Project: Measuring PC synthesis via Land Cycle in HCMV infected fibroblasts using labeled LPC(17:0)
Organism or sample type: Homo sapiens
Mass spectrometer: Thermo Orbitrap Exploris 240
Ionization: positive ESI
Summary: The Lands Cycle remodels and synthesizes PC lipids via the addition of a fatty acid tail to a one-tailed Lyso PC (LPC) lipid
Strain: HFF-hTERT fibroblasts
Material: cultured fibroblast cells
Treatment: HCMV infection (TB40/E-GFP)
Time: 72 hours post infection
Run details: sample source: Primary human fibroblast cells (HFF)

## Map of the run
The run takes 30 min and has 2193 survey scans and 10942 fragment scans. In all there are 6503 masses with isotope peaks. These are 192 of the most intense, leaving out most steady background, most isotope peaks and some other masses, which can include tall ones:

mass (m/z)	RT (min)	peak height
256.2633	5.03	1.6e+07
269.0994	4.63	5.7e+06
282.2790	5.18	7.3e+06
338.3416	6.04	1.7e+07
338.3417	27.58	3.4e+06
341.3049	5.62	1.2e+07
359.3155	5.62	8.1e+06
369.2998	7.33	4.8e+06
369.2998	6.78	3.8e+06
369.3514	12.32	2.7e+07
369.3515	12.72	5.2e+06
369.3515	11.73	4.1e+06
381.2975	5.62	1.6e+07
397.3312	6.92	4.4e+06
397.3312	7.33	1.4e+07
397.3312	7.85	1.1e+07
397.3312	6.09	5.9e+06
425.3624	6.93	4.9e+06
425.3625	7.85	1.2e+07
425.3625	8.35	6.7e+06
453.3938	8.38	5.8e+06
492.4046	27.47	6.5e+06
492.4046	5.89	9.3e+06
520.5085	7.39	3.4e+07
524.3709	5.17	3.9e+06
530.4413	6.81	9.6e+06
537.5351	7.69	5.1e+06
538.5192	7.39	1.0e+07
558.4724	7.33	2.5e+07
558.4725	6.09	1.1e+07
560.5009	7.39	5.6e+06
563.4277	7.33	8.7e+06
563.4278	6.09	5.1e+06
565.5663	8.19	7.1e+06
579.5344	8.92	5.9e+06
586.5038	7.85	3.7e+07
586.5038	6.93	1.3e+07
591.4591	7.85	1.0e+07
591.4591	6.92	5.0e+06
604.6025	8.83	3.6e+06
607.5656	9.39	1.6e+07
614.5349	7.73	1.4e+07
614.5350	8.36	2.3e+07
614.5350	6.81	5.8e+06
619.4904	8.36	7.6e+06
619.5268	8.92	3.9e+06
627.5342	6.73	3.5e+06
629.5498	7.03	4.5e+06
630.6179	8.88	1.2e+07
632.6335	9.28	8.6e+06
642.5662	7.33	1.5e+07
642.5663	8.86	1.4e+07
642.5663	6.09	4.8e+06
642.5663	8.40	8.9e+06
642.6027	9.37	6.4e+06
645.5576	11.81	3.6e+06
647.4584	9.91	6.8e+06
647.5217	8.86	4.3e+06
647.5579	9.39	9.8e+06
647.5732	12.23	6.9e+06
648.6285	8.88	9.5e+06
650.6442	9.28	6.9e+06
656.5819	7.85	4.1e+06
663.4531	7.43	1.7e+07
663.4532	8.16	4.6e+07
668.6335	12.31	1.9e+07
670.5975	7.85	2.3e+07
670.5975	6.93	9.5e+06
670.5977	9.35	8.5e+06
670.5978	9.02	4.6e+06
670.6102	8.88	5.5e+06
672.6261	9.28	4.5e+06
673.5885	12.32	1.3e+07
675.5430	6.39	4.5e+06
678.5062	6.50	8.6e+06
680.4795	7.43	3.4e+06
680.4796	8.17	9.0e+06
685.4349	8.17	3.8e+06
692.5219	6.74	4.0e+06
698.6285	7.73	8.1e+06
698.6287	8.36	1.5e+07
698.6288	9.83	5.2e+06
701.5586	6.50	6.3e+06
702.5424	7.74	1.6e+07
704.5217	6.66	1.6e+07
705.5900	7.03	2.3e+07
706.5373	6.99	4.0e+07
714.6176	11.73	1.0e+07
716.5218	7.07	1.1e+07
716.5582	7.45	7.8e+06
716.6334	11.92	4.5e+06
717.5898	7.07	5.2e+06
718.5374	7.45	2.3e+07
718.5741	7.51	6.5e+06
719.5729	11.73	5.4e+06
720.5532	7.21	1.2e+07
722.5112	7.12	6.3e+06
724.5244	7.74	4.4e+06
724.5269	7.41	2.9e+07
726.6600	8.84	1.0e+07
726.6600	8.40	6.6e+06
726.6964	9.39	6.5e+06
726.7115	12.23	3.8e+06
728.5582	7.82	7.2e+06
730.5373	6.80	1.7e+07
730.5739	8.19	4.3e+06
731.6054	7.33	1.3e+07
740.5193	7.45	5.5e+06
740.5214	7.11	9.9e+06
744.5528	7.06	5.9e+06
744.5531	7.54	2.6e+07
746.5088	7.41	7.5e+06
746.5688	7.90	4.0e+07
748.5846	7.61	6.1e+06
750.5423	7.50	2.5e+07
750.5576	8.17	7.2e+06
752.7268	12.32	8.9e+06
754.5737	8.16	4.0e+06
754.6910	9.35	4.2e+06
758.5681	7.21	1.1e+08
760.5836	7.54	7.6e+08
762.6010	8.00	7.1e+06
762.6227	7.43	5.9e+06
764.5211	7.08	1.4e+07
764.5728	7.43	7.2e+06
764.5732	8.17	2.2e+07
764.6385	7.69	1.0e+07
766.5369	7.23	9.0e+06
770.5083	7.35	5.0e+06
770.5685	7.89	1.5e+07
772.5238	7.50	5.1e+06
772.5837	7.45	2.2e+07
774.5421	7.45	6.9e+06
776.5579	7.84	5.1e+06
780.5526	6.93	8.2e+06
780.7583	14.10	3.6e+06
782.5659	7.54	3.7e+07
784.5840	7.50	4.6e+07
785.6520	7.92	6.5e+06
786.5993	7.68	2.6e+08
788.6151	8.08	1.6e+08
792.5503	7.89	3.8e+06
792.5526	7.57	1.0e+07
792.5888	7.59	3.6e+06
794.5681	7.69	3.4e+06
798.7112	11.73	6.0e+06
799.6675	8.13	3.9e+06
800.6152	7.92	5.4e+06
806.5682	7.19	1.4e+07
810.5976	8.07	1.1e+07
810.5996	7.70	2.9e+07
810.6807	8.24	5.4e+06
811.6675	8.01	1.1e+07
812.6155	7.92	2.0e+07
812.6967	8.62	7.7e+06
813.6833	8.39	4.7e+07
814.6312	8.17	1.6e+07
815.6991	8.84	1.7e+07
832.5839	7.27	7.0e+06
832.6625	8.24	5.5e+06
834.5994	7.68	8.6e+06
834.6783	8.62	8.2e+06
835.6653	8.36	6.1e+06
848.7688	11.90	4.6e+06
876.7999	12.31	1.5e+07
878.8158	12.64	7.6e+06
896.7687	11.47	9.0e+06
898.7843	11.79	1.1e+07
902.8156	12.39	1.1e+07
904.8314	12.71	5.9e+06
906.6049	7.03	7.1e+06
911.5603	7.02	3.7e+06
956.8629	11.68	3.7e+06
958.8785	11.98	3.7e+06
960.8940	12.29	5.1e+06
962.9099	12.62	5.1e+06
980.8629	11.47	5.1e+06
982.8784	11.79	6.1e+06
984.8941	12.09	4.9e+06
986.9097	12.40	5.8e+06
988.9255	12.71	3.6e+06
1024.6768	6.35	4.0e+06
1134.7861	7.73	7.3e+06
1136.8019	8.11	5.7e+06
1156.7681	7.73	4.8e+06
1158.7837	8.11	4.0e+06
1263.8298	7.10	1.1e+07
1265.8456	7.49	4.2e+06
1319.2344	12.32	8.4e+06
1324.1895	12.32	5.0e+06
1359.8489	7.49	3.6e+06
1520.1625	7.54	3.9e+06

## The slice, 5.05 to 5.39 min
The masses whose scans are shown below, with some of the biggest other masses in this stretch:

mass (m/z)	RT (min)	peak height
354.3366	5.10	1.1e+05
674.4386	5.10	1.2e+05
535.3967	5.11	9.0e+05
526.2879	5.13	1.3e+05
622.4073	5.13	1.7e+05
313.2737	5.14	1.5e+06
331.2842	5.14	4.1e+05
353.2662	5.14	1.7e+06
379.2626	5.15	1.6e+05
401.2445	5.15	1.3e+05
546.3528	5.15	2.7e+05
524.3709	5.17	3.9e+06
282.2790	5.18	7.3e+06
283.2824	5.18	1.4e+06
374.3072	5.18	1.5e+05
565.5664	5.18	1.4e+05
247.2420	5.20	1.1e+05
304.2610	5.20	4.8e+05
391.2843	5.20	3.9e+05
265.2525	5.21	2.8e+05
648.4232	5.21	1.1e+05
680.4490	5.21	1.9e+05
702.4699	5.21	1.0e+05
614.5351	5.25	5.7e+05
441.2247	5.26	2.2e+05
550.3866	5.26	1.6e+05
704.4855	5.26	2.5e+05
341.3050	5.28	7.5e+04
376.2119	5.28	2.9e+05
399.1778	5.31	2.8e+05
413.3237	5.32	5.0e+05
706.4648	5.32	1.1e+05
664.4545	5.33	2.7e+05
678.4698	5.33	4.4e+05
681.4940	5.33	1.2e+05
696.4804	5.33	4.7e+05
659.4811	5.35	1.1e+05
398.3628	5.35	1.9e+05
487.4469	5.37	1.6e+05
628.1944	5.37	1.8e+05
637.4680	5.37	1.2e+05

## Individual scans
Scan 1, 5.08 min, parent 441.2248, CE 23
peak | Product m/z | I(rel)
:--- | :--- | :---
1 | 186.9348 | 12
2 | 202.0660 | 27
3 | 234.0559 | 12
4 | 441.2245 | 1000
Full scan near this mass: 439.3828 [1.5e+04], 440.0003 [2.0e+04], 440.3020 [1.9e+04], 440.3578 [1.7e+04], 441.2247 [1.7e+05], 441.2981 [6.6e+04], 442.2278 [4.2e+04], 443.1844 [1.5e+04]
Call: Best ion formula, uncertain: C24H34NaO6+. This ion alone may not settle the call.

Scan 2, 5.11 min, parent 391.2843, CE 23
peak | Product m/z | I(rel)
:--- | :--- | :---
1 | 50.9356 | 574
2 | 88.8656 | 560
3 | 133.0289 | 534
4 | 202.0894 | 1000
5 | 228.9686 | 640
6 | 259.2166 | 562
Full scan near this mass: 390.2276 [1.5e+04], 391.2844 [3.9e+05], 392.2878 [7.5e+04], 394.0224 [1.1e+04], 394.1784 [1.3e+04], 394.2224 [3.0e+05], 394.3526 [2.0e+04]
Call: Best ion formula, uncertain: C24H39O4+. This scan alone may not settle the call. Some main peaks are unassigned, so the spectrum may be mixed.

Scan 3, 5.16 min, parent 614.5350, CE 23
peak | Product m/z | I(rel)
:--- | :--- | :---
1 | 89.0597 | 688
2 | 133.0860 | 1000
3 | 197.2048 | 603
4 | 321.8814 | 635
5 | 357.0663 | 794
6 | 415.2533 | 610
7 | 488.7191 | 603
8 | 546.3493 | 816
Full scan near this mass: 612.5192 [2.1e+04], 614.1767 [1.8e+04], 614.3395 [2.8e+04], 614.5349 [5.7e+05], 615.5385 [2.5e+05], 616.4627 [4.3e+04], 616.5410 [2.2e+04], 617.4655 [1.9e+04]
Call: Ion formula C36H72NO6+; adduct and structure open. This scan alone may not settle the call. Some main peaks are unassigned, so the spectrum may be mixed.

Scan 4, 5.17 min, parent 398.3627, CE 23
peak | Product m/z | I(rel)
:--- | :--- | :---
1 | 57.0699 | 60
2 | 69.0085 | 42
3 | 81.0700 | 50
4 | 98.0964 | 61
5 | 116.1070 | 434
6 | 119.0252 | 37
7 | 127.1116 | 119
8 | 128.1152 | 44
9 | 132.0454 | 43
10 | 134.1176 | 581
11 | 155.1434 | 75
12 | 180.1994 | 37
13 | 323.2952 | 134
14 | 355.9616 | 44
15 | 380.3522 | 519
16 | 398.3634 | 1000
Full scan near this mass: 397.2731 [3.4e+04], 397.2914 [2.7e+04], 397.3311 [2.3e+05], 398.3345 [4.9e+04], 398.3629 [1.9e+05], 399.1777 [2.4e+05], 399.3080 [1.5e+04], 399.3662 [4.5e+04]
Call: A weak lead: FA 18:1 amide of diisopropanolamine, C24H47NO3, [M+H]+.
Peak formulas, by exact mass:
  398.3634 C24H48NO3+ precursor
  380.3522 C24H46NO2+ loss of H2O
  323.2952 C21H39O2+ loss of C3H9NO
  155.1434 C10H19O+
  134.1176 C6H16NO2+
  127.1116 C8H15O+
  116.1070 C6H14NO+
  98.0964 C6H12N+
  81.0700 C6H9+
  57.0699 C4H9+

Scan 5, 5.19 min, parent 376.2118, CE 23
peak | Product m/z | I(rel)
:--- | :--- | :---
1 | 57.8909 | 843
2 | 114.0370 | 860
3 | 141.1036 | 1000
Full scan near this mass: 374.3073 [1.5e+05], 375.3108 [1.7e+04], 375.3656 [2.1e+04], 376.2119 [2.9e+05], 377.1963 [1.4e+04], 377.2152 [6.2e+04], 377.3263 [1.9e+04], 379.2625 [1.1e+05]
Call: Best ion formula, uncertain: C21H30NO5+. This scan alone may not settle the call.

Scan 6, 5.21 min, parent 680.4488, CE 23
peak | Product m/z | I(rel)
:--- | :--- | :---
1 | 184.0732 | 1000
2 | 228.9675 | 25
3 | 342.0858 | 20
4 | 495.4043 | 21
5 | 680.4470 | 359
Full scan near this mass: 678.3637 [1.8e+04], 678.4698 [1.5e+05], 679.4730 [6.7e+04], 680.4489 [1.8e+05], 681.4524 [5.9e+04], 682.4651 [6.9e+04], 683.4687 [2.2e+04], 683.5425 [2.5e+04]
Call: Ion formula C34H67NO10P+; adduct and structure open. Likely class: Glycerophospholipids.
Peak formulas, by exact mass:
  680.4470 C34H67NO10P+ precursor
  184.0732 C5H15NO4P+

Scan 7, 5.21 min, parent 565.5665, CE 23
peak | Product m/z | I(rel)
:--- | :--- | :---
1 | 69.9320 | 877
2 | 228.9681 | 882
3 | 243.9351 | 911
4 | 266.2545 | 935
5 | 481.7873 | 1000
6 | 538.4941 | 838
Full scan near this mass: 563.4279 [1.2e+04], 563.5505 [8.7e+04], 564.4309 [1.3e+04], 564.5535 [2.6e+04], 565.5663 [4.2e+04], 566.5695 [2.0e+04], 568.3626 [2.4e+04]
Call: Likely inorganic or metal-containing ion.

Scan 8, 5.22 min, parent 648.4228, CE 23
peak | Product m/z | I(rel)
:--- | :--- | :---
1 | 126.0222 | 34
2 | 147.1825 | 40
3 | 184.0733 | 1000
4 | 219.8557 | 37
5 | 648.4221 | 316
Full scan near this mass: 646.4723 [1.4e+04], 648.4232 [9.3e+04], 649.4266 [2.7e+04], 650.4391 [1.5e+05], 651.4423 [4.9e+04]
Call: C33H63NO9P+; most likely C33H64NO10P as [M+H-H2O]+. No structure assigned.
Peak formulas, by exact mass:
  648.4221 C33H63NO9P+ precursor
  184.0733 C5H15NO4P+

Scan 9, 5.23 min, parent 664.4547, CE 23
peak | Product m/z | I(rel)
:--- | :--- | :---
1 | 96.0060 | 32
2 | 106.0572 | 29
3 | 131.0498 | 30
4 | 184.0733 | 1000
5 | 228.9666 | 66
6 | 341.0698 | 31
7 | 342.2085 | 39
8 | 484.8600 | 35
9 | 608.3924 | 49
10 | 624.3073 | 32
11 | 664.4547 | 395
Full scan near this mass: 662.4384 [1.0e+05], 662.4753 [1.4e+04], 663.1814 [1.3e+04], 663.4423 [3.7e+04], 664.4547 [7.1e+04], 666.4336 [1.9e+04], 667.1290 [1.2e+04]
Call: C34H67NO9P+; most likely C34H66NO9P as [M+H]+. No structure assigned. Likely class: Glycerophospholipids.
Peak formulas, by exact mass:
  664.4547 C34H67NO9P+ precursor
  608.3924 C30H59NO9P+ loss of C4H8
  184.0733 C5H15NO4P+

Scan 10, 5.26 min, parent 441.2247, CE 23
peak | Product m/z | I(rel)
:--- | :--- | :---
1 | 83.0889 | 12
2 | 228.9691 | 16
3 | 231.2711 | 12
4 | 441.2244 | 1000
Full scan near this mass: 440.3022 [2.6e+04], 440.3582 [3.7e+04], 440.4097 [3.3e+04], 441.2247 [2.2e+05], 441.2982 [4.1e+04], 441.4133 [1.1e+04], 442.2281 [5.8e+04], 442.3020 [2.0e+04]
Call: Best ion formula, uncertain: C24H34NaO6+. This ion alone may not settle the call.

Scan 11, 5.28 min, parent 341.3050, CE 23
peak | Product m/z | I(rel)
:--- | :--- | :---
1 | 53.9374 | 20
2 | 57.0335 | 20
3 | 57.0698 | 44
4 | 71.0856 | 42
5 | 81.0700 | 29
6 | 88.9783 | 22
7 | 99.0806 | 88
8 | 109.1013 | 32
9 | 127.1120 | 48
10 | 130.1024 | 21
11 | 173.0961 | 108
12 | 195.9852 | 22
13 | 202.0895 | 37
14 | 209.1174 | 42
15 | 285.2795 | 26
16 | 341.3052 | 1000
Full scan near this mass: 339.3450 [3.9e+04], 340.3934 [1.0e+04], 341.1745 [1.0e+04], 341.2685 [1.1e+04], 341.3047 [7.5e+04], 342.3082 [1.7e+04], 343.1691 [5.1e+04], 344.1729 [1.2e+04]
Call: Ion formula C21H41O3+; adduct and structure open.
Peak formulas, by exact mass:
  341.3052 C21H41O3+ precursor
  285.2795 C18H37O2+ loss of C3H4O
  127.1120 C8H15O+
  109.1013 C8H13+
  99.0806 C6H11O+
  81.0700 C6H9+
  71.0856 C5H11+
  57.0698 C4H9+
  57.0335 C3H5O+

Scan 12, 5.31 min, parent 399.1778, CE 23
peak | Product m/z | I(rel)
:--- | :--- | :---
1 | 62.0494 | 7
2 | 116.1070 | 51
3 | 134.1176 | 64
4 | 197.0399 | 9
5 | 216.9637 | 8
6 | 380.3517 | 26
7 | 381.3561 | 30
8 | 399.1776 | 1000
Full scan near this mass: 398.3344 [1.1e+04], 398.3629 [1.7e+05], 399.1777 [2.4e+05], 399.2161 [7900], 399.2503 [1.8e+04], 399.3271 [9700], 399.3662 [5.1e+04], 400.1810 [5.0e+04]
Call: No confident formula. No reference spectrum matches.

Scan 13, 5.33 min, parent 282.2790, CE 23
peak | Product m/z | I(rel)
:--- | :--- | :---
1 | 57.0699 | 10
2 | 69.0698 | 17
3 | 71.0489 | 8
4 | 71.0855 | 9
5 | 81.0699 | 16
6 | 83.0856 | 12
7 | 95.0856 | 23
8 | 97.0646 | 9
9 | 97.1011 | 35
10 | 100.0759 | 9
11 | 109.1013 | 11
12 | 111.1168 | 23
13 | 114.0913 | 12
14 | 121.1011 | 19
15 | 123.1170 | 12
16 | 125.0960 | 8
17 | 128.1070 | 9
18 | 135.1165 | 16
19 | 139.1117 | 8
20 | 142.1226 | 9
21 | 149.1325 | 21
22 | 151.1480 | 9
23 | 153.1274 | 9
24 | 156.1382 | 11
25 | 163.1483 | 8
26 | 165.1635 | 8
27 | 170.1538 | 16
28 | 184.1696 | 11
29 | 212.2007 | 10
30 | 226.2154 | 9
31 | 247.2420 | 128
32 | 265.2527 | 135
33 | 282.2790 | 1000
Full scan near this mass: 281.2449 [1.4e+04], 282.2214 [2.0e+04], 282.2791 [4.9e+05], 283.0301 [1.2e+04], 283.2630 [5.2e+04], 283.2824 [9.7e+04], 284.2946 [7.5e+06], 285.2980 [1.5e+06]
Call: A weak lead: FA 18:1 amide, C18H35NO, [M+H]+.
Peak formulas, by exact mass:
  282.2790 C18H36NO+ precursor
  265.2527 C18H33O+ loss of NH3
  247.2420 C18H31+ loss of H2O + NH3
  212.2007 C13H26NO+ loss of C5H10
  184.1696 C11H22NO+ loss of C7H14
  170.1538 C10H20NO+ loss of C8H16
  165.1635 C12H21+ loss of C6H15NO
  156.1382 C9H18NO+ loss of C9H18
  153.1274 C10H17O+ loss of C8H19N
  151.1480 C11H19+ loss of C7H17NO
  149.1325 C11H17+
  142.1226 C8H16NO+ loss of C10H20
  139.1117 C9H15O+ loss of C9H21N
  135.1165 C10H15+
  128.1070 C7H14NO+ loss of C11H22
  125.0960 C8H13O+ loss of C10H23N
  123.1170 C9H15+ loss of C9H21NO
  121.1011 C9H13+
  114.0913 C6H12NO+ loss of C12H24
  111.1168 C8H15+ loss of C10H21NO
  109.1013 C8H13+ loss of C10H23NO
  100.0759 C5H10NO+ loss of C13H26
  97.1011 C7H13+ loss of C11H23NO
  97.0646 C6H9O+ loss of C12H27N
  95.0856 C7H11+ loss of C11H25NO
  83.0856 C6H11+ loss of C12H25NO
  81.0699 C6H9+
  71.0855 C5H11+
  71.0489 C4H7O+
  69.0698 C5H9+
  57.0699 C4H9+

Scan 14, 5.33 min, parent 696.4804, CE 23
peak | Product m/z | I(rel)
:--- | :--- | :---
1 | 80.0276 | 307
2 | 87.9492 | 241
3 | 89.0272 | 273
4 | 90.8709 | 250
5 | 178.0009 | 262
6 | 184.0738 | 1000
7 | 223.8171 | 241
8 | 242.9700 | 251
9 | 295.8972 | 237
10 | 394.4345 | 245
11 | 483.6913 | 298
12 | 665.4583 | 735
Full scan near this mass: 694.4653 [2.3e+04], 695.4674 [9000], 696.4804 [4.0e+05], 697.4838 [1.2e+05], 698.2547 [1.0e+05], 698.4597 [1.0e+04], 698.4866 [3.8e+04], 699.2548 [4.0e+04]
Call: Best ion formula, uncertain: C35H71NO10P+.

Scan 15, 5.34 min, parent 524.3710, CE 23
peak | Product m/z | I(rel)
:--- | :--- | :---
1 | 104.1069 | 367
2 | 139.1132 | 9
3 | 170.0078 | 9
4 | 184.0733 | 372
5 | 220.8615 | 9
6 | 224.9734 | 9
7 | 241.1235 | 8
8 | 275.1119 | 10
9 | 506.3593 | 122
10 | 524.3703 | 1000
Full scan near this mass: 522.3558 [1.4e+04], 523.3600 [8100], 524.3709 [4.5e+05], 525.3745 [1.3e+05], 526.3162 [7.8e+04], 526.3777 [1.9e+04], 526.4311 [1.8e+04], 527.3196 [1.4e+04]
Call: Fragments are those of a lysophosphatidylcholine. Mass fits LPC 18:0, C26H54NO7P, as [M+H]+.
Peak formulas, by exact mass:
  524.3703 C26H55NO7P+ precursor
  506.3593 C26H53NO6P+ loss of H2O
  184.0733 C5H15NO4P+
  104.1069 C5H14NO+

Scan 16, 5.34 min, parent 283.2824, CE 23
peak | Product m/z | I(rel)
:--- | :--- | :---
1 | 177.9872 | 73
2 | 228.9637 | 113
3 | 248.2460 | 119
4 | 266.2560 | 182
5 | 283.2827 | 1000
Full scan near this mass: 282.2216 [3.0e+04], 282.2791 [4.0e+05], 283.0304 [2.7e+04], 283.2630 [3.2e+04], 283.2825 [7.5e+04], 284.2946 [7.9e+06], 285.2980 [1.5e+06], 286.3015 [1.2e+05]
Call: Ion formula C18H36NO+; adduct and structure open. What was isolated is the M+1 isotope of that ion.

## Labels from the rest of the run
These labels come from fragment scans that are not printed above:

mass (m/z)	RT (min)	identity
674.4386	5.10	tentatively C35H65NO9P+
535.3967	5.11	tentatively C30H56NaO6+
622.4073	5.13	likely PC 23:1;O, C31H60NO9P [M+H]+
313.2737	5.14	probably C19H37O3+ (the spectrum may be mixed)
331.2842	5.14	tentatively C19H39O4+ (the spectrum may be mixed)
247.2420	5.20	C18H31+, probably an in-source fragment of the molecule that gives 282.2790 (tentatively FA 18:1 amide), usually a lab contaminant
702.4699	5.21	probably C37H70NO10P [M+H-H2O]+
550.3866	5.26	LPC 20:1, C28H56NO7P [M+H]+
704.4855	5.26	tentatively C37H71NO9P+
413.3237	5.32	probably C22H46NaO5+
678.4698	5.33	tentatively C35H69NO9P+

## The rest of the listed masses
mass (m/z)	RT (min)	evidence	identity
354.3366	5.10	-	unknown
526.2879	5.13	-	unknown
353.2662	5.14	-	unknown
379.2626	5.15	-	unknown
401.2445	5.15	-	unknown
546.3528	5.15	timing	probably [M+Na]+ of the molecule that gives 524.3709 (LPC 18:0)
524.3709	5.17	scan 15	LPC 18:0, C26H54NO7P [M+H]+
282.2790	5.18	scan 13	tentatively FA 18:1 amide, C18H35NO [M+H]+, usually a lab contaminant
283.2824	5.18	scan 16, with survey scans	probably an isotope peak of 282.2790
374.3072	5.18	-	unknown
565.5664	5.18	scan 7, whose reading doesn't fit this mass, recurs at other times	unknown (perhaps background, or a peak's tail)
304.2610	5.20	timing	probably [M+Na]+ of the molecule that gives 282.2790 (tentatively FA 18:1 amide), usually a lab contaminant
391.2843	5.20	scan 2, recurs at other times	tentatively C24H39O4+ (the spectrum may be mixed) (perhaps background, or a peak's tail)
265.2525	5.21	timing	probably [M+H-NH3]+ of the molecule that gives 282.2790 (tentatively FA 18:1 amide), usually a lab contaminant
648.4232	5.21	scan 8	probably C33H64NO10P [M+H-H2O]+
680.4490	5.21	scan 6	C34H67NO10P+
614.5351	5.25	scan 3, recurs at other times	probably C36H72NO6+ (the spectrum may be mixed) (perhaps background, or a peak's tail)
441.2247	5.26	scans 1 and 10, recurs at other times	tentatively C24H34NaO6+ (perhaps background, or a peak's tail)
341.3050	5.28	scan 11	C21H41O3+
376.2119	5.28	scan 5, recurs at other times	tentatively C21H30NO5+ (perhaps background, or a peak's tail)
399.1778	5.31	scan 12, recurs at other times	unknown (perhaps background, or a peak's tail)
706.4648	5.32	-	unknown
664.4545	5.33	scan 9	probably C34H66NO9P [M+H]+
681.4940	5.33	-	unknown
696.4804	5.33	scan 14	tentatively C35H71NO10P+
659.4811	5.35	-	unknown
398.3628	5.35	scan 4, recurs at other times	tentatively FA 18:1 amide of diisopropanolamine, C24H47NO3 [M+H]+, usually a lab contaminant (perhaps background, or a peak's tail)
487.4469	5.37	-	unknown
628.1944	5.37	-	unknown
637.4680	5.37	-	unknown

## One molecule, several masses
- At 5.17 min, 2 masses probably come from one molecule, LPC 18:0 (C26H54NO7P): 524.3709 [M+H]+ and 546.3528 [M+Na]+.
- At 5.18 min, 4 masses probably come from one molecule, tentatively FA 18:1 amide (C18H35NO), usually a lab contaminant: 282.2790 [M+H]+, 304.2610 [M+Na]+, 265.2525 [M+H-NH3]+ and 247.2420 fragment.